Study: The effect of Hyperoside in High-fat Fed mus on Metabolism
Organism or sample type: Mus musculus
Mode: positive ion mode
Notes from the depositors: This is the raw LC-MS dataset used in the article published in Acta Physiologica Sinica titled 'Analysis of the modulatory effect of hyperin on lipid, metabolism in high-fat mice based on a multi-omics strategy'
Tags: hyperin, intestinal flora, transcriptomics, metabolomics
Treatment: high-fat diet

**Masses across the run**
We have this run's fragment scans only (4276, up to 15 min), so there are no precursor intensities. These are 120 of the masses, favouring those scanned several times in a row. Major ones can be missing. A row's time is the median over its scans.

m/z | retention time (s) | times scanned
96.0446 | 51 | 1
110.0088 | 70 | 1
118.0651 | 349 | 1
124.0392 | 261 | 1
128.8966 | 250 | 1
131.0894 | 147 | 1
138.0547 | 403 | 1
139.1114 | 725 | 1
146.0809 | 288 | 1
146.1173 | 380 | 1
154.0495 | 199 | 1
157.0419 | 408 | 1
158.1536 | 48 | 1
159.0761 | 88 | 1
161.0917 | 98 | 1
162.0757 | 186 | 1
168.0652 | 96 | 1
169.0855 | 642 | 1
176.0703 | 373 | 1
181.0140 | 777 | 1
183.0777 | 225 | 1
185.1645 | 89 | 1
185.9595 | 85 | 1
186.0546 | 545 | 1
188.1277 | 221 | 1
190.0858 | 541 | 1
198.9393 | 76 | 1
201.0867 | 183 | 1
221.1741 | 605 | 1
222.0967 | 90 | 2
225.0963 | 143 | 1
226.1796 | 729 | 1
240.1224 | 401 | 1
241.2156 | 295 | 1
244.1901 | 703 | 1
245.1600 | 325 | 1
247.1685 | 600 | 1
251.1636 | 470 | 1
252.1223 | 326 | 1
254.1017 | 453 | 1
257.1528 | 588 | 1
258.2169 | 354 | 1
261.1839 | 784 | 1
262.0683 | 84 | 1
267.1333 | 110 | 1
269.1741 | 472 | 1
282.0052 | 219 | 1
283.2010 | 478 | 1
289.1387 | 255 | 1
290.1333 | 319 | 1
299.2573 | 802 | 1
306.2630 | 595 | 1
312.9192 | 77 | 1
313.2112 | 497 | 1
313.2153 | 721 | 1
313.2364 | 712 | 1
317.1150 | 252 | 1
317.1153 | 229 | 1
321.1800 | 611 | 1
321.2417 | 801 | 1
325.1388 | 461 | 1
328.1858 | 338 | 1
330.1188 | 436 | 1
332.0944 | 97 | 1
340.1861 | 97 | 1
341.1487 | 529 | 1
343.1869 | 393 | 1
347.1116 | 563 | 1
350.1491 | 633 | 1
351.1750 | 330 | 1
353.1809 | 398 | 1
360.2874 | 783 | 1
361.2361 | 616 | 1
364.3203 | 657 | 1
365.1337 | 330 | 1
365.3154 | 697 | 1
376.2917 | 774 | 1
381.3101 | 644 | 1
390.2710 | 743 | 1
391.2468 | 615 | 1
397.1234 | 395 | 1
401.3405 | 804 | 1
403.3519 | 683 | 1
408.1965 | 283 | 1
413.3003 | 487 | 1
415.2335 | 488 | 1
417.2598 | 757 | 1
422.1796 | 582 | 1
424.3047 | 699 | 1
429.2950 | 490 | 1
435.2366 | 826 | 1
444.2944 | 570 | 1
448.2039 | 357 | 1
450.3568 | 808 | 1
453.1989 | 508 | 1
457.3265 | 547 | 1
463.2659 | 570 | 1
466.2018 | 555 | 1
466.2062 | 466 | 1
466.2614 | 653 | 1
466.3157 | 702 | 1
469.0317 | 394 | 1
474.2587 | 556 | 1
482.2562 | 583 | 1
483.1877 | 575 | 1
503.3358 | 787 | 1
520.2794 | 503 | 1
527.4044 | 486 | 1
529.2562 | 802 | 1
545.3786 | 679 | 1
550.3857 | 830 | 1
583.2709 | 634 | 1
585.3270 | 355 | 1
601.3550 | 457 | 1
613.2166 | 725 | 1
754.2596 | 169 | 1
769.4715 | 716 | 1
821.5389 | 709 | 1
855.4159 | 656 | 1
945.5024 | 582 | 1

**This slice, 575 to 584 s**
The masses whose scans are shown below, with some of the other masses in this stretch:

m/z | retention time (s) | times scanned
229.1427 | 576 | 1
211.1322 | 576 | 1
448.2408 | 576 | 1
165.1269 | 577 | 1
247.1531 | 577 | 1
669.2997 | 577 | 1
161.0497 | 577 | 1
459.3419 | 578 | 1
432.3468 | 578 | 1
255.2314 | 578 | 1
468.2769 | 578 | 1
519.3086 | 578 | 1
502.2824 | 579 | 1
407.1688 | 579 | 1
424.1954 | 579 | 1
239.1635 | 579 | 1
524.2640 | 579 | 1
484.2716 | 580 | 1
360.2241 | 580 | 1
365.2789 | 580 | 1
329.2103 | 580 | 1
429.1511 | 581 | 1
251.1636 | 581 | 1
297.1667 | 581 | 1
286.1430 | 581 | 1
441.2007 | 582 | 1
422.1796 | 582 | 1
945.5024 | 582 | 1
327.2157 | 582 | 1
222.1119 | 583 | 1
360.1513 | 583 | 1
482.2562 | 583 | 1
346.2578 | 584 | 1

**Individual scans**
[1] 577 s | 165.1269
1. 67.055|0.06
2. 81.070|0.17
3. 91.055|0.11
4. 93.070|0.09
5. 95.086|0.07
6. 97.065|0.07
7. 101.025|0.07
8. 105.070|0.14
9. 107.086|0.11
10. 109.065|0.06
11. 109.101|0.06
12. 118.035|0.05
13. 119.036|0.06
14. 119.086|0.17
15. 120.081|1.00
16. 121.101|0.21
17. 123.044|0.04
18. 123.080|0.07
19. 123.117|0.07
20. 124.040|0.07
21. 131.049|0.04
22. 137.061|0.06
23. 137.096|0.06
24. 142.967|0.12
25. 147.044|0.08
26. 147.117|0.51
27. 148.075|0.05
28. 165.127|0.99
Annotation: Neutral losses: H2O to 147.117, C2H6O to 119.086. Low-mass fragments fit 147.117 C11H15+, 137.096 C9H13O+, 123.117 C9H15+, 123.080 C8H11O+, 121.101 C9H13+, 120.081 C8H10N+, 119.086 C9H11+, 109.101 C8H13+, 109.065 C7H9O+, 107.086 C8H11+, 105.070 C8H9+, 97.065 C6H9O+, 95.086 C7H11+, 93.070 C7H9+, 91.055 C7H7+. No formula scored well. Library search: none.

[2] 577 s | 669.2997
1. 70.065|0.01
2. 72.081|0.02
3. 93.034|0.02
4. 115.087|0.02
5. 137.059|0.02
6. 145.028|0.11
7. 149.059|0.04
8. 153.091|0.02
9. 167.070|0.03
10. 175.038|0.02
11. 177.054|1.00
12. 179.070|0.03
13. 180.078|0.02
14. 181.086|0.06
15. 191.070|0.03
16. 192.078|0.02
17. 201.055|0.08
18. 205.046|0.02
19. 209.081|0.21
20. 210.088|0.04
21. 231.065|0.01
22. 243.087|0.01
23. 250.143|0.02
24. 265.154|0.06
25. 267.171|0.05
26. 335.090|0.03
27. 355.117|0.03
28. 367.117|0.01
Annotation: Tentative composition C35H45N2O11+. (p = 0.78).
Peak assignments:
  145.028: C9H5O2+
  149.059: C9H9O2+
  177.054: C10H9O3+
  181.086: C10H13O3+
  201.055: C12H9O3+
  209.081: C11H13O4+
  265.154: C14H21N2O3+
  267.171: C14H23N2O3+

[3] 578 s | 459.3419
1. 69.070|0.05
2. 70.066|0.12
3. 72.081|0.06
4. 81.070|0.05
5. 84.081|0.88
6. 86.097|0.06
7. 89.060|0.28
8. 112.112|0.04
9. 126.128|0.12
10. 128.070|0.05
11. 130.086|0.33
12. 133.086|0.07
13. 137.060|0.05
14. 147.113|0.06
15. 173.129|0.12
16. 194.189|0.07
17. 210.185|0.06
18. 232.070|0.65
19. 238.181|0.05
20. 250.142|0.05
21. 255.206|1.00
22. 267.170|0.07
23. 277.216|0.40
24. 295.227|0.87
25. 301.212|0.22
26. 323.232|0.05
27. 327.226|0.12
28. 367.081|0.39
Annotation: Likely formula C24H46N2O6 ([M+H]+, ion C24H47N2O6+). (p = 0.72).
Peak assignments:
  69.070: C5H9+
  70.066: C4H8N+
  72.081: C4H10N+
  81.070: C6H9+
  84.081: C5H10N+
  86.097: C5H12N+
  112.112: C7H14N+
  126.128: C8H16N+
  128.070: C6H10NO2+
  130.086: C6H12NO2+
  137.060: C8H9O2+
  147.113: C6H15N2O2+
  173.129: C8H17N2O2+
  194.189: C13H24N+
  210.185: C13H24NO+
  238.181: C14H24NO2+
  255.206: C14H27N2O2+
  295.227: C18H31O3+
  301.212: C15H29N2O4+

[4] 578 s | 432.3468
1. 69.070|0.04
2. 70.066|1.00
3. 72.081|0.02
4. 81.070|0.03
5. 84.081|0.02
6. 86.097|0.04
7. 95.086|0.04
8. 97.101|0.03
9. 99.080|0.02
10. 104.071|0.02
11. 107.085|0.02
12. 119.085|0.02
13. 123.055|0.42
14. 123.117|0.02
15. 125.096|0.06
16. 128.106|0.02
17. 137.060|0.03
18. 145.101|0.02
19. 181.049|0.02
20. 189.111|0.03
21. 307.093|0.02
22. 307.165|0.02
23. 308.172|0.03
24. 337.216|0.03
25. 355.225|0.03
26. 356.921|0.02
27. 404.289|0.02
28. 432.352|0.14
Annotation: Tentative composition C27H46NO3+. (p = 0.78).
Peak assignments:
  69.070: C5H9+
  70.066: C4H8N+
  95.086: C7H11+
  125.096: C8H13O+

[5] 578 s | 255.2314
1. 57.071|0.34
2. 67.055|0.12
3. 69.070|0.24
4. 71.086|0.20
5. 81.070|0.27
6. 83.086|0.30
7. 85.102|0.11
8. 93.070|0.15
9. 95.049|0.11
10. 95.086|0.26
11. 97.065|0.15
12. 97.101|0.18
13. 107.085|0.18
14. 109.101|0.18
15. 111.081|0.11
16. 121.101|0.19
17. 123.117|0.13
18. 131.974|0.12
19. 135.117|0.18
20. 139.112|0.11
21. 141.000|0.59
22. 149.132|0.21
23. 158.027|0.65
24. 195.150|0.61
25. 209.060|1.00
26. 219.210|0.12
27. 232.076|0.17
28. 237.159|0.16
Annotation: Composition C16H31O2+; not identified further.

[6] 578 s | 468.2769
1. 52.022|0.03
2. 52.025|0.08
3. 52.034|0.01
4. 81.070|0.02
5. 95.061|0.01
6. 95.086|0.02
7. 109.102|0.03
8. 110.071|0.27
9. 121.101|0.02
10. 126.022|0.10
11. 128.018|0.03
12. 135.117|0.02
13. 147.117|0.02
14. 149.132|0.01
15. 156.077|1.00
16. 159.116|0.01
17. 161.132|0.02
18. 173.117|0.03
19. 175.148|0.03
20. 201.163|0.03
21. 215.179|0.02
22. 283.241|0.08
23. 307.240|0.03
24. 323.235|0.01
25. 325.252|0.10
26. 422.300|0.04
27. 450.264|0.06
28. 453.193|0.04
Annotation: Low-mass fragments fit 156.077 C6H10N3O2+, 110.071 C5H8N3+. No formula scored well. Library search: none.

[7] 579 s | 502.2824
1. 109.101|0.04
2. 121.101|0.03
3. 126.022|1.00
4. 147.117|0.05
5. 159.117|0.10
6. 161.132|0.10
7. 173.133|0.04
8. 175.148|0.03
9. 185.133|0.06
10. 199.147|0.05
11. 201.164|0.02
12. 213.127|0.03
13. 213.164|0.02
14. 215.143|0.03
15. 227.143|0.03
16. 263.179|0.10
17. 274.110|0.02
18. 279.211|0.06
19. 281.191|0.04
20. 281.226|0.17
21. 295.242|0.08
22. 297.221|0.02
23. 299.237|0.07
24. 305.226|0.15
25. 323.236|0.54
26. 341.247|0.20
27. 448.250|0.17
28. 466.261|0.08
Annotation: Likely formula C25H43NO7S ([M+H]+, ion C25H44NO7S+). (p = 0.96). Likely class: Steroids and steroid derivatives.
Peak assignments:
  126.022: C2H8NO3S+
  147.117: C11H15+
  159.117: C12H15+
  161.132: C12H17+
  173.133: C13H17+
  185.133: C14H17+
  199.147: C15H19+
  263.179: C20H23+
  295.242: C22H31+
  299.237: C21H31O+
  305.226: C23H29+
  323.236: C23H31O+
  341.247: C23H33O2+
  448.250: C25H38NO4S+ loss of 3 H2O
  466.261: C25H40NO5S+ loss of 2 H2O
Candidates for C25H43NO7S [M+H]+, with the chance of each:
  CC(CC(=O)NCCS(=O)(=O)O)C1CCC2C3C(O)C(O)C4CC(O)CCC4(C)C3CCC12C (in silico) (0.12)
  other (0.88)

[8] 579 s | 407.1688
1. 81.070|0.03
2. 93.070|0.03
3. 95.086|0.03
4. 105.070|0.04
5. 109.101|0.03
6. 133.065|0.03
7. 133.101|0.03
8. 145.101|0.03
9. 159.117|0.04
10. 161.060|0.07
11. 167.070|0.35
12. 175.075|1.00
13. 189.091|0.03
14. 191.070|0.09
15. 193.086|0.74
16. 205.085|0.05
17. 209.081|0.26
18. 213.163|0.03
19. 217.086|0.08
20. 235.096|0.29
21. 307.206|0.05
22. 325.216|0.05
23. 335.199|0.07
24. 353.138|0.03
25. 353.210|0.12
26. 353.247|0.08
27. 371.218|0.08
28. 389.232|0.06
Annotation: Likely formula C21H26O8 ([M+H]+, ion C21H27O8+). (p = 0.91).
Peak assignments:
  105.070: C8H9+
  159.117: C12H15+
  161.060: C10H9O2+
  167.070: C9H11O3+
  175.075: C11H11O2+
  191.070: C11H11O3+
  193.086: C11H13O3+
  205.085: C12H13O3+
  209.081: C11H13O4+
  217.086: C13H13O3+
  235.096: C13H15O4+

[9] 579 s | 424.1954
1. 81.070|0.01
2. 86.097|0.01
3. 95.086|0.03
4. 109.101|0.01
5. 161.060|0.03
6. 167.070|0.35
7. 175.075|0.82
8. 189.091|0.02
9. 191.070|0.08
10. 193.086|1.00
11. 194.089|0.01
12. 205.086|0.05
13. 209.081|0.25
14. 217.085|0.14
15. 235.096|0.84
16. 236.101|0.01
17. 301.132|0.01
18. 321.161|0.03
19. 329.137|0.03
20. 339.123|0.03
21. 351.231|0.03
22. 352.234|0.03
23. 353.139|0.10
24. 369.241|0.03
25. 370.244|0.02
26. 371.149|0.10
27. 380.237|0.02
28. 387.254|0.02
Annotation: Appears at about the same time as scan 8, and together they fit one molecule, C21H26O8, as [M+H]+ there and [M+NH4]+ here. So this ion is probably C21H30NO8+.
Peak assignments:
  167.070: C9H11O3+
  175.075: C11H11O2+
  191.070: C11H11O3+
  193.086: C11H13O3+
  205.086: C12H13O3+
  209.081: C11H13O4+
  217.085: C13H13O3+
  235.096: C13H15O4+
  353.139: C21H21O5+
  371.149: C21H23O6+ loss of 2 H2O + NH3

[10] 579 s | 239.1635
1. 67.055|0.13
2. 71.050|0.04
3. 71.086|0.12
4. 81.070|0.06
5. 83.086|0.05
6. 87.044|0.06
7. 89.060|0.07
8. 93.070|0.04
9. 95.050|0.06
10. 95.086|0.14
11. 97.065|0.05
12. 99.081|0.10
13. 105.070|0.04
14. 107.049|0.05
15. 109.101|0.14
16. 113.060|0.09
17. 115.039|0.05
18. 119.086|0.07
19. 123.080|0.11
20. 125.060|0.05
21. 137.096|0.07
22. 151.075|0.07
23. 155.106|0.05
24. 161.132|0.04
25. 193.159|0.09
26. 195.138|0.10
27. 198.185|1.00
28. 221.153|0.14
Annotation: Composition C14H23O3+; not identified further. Much of the strong signal is not assigned to this ion.

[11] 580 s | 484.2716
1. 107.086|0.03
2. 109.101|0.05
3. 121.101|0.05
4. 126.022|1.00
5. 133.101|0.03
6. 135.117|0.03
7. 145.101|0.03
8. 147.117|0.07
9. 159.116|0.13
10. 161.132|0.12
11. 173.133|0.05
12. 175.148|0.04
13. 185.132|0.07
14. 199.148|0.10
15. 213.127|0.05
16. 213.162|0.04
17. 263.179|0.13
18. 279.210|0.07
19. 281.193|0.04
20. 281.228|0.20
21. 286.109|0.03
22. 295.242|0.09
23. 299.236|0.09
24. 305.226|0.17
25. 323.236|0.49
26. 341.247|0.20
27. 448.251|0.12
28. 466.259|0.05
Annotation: Comes out with scan 7, and together they fit one molecule, C25H43NO7S, as [M+H]+ there and [M+H-H2O]+ here. So this ion is probably C25H42NO6S+.
Peak assignments:
  107.086: C8H11+
  121.101: C9H13+
  126.022: C2H8NO3S+
  133.101: C10H13+
  135.117: C10H15+
  145.101: C11H13+
  147.117: C11H15+
  159.116: C12H15+
  161.132: C12H17+
  173.133: C13H17+
  175.148: C13H19+
  185.132: C14H17+
  199.148: C15H19+
  213.127: C15H17O+
  295.242: C22H31+
  305.226: C23H29+
  323.236: C23H31O+
  341.247: C23H33O2+
  448.251: C25H38NO4S+ loss of 2 H2O

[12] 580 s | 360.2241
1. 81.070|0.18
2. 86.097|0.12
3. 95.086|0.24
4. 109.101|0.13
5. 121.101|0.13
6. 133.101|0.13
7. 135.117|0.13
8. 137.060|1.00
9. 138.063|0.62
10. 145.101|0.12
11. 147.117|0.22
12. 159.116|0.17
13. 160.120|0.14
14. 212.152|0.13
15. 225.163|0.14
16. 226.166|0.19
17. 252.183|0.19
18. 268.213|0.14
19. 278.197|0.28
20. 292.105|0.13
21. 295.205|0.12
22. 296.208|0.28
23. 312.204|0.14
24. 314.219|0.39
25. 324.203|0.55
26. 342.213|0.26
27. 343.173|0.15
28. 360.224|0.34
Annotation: Neutral losses: H2O to 342.213, 2 H2O to 324.203, CH2O2 to 314.219, CH2O2 + H2O to 296.208. Low-mass fragments fit 159.116 C12H15+, 147.117 C11H15+, 145.101 C11H13+, 135.117 C10H15+, 133.101 C10H13+, 121.101 C9H13+, 109.101 C8H13+, 86.097 C5H12N+, 81.070 C6H9+. No formula scored well. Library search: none.

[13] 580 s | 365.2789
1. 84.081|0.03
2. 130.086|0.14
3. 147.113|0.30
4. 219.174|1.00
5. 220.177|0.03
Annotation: Likely formula C21H36N2O3 ([M+H]+, ion C21H37N2O3+). (p = 0.99). Likely class: Carboxylic acids and derivatives.
Peak assignments:
  130.086: C6H12NO2+
  147.113: C6H15N2O2+
  219.174: C15H23O+
Candidates for C21H36N2O3 [M+H]+, with the chance of each:
  CC(C)(C)c1cc(CNCCCCC(N)C(=O)O)cc(C(C)(C)C)c1O (in silico) (0.20)
  other (0.80)

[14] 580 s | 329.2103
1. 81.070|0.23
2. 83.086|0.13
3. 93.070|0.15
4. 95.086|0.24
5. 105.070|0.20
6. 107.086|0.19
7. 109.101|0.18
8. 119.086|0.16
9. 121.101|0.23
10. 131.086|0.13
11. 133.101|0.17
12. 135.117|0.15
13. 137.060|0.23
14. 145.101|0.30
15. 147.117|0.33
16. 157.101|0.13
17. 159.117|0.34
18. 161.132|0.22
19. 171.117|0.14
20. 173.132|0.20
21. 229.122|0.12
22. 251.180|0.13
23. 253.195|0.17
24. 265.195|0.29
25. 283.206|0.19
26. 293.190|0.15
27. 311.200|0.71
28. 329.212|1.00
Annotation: Composition C21H29O3+; not identified further. (p = 0.99).
Peak assignments:
  81.070: C6H9+
  83.086: C6H11+
  93.070: C7H9+
  95.086: C7H11+
  105.070: C8H9+
  107.086: C8H11+
  109.101: C8H13+
  119.086: C9H11+
  121.101: C9H13+
  131.086: C10H11+
  133.101: C10H13+
  135.117: C10H15+
  137.060: C8H9O2+
  145.101: C11H13+
  147.117: C11H15+
  157.101: C12H13+
  159.117: C12H15+
  161.132: C12H17+
  171.117: C13H15+
  173.132: C13H17+
  229.122: C15H17O2+
  251.180: C19H23+ loss of C2H6O3
  253.195: C19H25+ loss of C2H4O3
  265.195: C20H25+ loss of CH2O2 + H2O
  283.206: C20H27O+ loss of CH2O2
  293.190: C21H25O+ loss of 2 H2O
  311.200: C21H27O2+ loss of H2O
  329.212: C21H29O3+ (precursor)

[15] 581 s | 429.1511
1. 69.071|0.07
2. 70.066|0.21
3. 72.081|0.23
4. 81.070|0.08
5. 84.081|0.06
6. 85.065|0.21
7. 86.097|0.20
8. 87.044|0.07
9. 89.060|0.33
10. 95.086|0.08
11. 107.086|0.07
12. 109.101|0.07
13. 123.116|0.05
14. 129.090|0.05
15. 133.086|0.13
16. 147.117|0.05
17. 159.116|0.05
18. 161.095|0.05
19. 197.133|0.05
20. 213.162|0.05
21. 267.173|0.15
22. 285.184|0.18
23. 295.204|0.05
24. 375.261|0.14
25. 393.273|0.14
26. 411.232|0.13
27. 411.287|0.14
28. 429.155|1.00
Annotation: Appears at about the same time as scan 8, and the two masses fit one molecule, C21H26O8, as [M+H]+ there and [M+Na]+ here. Without that clue: Low-mass fragments fit 159.116 C12H15+, 147.117 C11H15+, 133.086 C6H13O3+, 109.101 C8H13+, 107.086 C8H11+, 95.086 C7H11+, 89.060 C4H9O2+, 87.044 C4H7O2+, 85.065 C5H9O+, 84.081 C5H10N+. No formula scored well. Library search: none.

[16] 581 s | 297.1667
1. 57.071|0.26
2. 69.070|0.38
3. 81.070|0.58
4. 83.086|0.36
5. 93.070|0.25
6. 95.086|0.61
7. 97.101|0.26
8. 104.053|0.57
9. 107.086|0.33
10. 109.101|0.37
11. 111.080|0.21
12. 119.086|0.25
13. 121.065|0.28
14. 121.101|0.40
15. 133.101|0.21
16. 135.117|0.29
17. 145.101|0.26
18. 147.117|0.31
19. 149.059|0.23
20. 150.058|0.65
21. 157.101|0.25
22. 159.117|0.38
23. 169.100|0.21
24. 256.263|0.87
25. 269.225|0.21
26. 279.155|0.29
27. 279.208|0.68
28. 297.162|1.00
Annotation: Low-mass fragments fit 159.117 C12H15+, 157.101 C12H13+, 147.117 C11H15+, 145.101 C11H13+, 135.117 C10H15+, 133.101 C10H13+, 121.101 C9H13+, 119.086 C9H11+, 111.080 C7H11O+, 109.101 C8H13+, 107.086 C8H11+, 97.101 C7H13+, 95.086 C7H11+, 93.070 C7H9+, 81.070 C6H9+. No formula scored well. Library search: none.

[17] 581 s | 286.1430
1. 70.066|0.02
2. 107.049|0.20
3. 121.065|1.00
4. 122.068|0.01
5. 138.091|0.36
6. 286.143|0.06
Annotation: Composition C17H20NO3+; not identified further. (p = 1.00). Likely class: Phenols.
Peak assignments:
  107.049: C7H7O+
  121.065: C8H9O+
  138.091: C8H12NO+
  286.143: C17H20NO3+ (precursor)

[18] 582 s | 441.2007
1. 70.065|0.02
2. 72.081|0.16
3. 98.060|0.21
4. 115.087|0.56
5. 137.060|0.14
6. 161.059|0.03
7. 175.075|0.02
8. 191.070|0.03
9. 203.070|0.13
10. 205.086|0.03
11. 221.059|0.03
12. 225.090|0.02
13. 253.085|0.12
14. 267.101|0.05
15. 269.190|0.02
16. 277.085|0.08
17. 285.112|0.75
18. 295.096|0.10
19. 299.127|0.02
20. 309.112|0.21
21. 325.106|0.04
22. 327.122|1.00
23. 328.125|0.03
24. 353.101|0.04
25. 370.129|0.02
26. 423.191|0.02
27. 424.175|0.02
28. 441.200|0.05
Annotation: Likely formula C24H28N2O6 ([M+H]+, ion C24H29N2O6+). (p = 0.78).
Peak assignments:
  72.081: C4H10N+
  98.060: C5H8NO+
  115.087: C5H11N2O+
  137.060: C8H9O2+
  203.070: C12H11O3+
  253.085: C16H13O3+
  267.101: C17H15O3+
  277.085: C18H13O3+
  285.112: C17H17O4+
  295.096: C18H15O4+
  309.112: C19H17O4+
  327.122: C19H19O5+
  441.200: C24H29N2O6+ (precursor)

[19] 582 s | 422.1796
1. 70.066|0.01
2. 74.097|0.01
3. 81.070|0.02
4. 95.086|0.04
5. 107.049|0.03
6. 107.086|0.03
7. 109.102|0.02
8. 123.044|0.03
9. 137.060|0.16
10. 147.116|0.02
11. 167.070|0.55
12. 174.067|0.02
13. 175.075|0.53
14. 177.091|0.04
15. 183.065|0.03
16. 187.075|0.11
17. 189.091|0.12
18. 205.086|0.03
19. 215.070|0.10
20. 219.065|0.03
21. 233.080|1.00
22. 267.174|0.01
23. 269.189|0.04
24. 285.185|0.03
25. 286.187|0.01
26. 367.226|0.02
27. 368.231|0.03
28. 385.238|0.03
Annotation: Likely formula C21H24O8 ([M+NH4]+, ion C21H28NO8+). (p = 0.84).
Peak assignments:
  137.060: C8H9O2+
  167.070: C9H11O3+
  175.075: C11H11O2+
  187.075: C12H11O2+
  189.091: C12H13O2+
  215.070: C13H11O3+
  233.080: C13H13O4+

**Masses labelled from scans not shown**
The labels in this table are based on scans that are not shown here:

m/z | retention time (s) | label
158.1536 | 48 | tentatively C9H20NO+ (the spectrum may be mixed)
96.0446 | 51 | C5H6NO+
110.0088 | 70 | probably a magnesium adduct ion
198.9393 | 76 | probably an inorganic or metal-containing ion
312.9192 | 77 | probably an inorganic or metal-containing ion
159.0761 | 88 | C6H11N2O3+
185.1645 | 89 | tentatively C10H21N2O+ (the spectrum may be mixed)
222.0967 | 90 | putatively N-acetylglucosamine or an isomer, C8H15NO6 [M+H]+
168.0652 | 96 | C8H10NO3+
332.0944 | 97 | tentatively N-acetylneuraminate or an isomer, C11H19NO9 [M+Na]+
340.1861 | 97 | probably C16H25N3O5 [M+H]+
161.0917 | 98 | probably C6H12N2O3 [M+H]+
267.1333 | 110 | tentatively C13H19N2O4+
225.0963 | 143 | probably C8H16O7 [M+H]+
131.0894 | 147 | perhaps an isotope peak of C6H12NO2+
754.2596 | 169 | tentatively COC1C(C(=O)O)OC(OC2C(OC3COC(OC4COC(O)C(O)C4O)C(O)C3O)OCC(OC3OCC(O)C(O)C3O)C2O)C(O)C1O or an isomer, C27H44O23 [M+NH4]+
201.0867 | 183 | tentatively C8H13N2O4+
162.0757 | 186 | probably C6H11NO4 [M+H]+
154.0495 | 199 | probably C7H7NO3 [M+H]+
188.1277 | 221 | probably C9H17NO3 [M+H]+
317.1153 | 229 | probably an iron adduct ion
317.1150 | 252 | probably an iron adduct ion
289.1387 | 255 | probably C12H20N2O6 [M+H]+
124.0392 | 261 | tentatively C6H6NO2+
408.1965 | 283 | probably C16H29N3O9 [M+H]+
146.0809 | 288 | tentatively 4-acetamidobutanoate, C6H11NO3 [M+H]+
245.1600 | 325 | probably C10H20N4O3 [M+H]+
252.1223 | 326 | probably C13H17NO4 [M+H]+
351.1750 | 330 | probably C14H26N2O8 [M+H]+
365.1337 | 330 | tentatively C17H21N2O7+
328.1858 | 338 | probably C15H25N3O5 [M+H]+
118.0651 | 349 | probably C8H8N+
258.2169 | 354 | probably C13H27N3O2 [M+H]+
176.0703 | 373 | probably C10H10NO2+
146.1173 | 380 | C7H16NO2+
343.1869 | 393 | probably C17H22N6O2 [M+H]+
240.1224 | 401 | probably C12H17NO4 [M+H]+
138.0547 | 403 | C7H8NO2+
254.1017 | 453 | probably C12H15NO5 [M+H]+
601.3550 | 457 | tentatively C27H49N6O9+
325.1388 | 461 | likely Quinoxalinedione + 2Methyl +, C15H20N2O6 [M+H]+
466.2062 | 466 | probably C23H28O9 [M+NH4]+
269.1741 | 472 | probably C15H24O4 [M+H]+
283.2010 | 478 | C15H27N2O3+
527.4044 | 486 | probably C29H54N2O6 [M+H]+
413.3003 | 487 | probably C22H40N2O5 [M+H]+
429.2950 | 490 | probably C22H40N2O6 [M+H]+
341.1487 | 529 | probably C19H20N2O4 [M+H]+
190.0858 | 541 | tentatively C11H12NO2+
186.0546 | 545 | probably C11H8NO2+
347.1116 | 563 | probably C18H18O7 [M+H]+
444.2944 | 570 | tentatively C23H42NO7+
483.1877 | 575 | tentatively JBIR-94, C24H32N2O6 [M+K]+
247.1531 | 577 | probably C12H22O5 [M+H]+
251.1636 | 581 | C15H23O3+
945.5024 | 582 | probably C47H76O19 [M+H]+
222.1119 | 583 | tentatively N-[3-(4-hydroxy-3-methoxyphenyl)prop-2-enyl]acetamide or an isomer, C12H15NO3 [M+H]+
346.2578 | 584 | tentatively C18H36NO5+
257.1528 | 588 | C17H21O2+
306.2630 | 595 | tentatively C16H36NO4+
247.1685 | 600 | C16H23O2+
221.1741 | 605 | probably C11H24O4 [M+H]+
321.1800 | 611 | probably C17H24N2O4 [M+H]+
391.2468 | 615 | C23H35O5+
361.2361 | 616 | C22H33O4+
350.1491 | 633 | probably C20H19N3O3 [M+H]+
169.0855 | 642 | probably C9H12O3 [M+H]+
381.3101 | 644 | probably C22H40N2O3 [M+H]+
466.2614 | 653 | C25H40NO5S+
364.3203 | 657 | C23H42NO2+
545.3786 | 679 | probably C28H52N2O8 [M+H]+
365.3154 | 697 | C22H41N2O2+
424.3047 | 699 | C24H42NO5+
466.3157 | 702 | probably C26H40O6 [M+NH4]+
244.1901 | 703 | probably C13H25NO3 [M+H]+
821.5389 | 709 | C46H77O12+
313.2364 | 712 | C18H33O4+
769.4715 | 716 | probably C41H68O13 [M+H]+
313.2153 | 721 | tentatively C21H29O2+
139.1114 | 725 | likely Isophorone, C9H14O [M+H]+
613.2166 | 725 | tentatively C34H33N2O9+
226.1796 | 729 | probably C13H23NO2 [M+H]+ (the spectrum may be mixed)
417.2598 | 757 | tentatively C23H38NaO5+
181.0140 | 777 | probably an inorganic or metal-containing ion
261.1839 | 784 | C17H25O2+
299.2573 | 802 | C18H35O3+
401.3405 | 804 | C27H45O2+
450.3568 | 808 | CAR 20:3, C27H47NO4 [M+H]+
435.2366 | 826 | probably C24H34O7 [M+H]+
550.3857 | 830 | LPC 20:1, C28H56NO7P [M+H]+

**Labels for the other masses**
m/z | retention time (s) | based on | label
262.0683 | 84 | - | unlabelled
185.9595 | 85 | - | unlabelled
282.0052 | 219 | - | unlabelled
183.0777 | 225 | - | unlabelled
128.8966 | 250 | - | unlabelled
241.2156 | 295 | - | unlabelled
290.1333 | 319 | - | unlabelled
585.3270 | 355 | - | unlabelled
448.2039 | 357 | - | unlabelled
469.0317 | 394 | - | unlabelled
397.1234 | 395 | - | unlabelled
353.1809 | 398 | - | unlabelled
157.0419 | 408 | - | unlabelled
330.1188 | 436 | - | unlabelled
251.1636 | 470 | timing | probably [M+H-H2O]+ of the molecule that gives 269.1741 (C15H24O4)
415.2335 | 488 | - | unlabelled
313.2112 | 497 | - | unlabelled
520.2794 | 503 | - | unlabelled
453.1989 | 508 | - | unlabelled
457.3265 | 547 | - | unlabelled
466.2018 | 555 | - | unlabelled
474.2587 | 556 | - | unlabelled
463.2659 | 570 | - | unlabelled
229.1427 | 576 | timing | probably [M+H-H2O]+ of the molecule that gives 247.1531 (C12H22O5)
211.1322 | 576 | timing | probably [M+H-2H2O]+ of the molecule that gives 247.1531 (C12H22O5)
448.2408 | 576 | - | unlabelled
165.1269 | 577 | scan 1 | unlabelled
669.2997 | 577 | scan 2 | tentatively C35H45N2O11+
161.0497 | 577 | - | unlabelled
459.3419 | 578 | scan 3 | probably C24H46N2O6 [M+H]+
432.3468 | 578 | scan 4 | tentatively C27H46NO3+
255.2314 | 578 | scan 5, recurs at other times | probably C16H31O2+ (perhaps background, or a peak's tail)
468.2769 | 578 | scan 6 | unlabelled
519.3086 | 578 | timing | probably [M+NH4]+ of the molecule that gives 502.2824 (C25H43NO7S)
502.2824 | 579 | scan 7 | probably C25H43NO7S [M+H]+
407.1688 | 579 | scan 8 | probably C21H26O8 [M+H]+
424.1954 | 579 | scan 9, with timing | probably [M+NH4]+ of the molecule that gives 407.1688 (C21H26O8)
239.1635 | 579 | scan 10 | probably C14H23O3+ (the spectrum may be mixed)
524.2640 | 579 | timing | probably [M+Na]+ of the molecule that gives 502.2824 (C25H43NO7S)
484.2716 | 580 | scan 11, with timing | probably [M+H-H2O]+ of the molecule that gives 502.2824 (C25H43NO7S)
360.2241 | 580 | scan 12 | unlabelled
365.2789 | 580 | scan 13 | probably C21H36N2O3 [M+H]+
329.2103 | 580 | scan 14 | C21H29O3+
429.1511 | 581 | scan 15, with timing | probably [M+Na]+ of the molecule that gives 407.1688 (C21H26O8)
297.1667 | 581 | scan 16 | unlabelled
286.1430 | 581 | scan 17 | C17H20NO3+
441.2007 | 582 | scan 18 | probably C24H28N2O6 [M+H]+
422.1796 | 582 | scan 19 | probably C21H24O8 [M+NH4]+
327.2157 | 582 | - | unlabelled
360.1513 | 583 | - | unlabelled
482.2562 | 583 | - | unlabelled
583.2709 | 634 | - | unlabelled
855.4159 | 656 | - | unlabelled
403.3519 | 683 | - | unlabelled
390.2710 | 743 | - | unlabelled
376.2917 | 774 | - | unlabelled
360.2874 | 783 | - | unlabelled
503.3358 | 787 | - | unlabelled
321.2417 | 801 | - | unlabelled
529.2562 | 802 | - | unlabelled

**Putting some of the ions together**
- At 472 s, 2 masses probably come from one molecule, C15H24O4: 269.1741 [M+H]+ and 251.1636 [M+H-H2O]+.
- At 577 s, 3 masses probably come from one molecule, C12H22O5: 247.1531 [M+H]+, 229.1427 [M+H-H2O]+ and 211.1322 [M+H-2H2O]+.
- At 579 s, 4 masses probably come from one molecule, C25H43NO7S: 502.2824 [M+H]+, 524.2640 [M+Na]+, 519.3086 [M+NH4]+ and 484.2716 [M+H-H2O]+.
- At 579 s, 3 masses probably come from one molecule, C21H26O8: 407.1688 [M+H]+, 429.1511 [M+Na]+ and 424.1954 [M+NH4]+.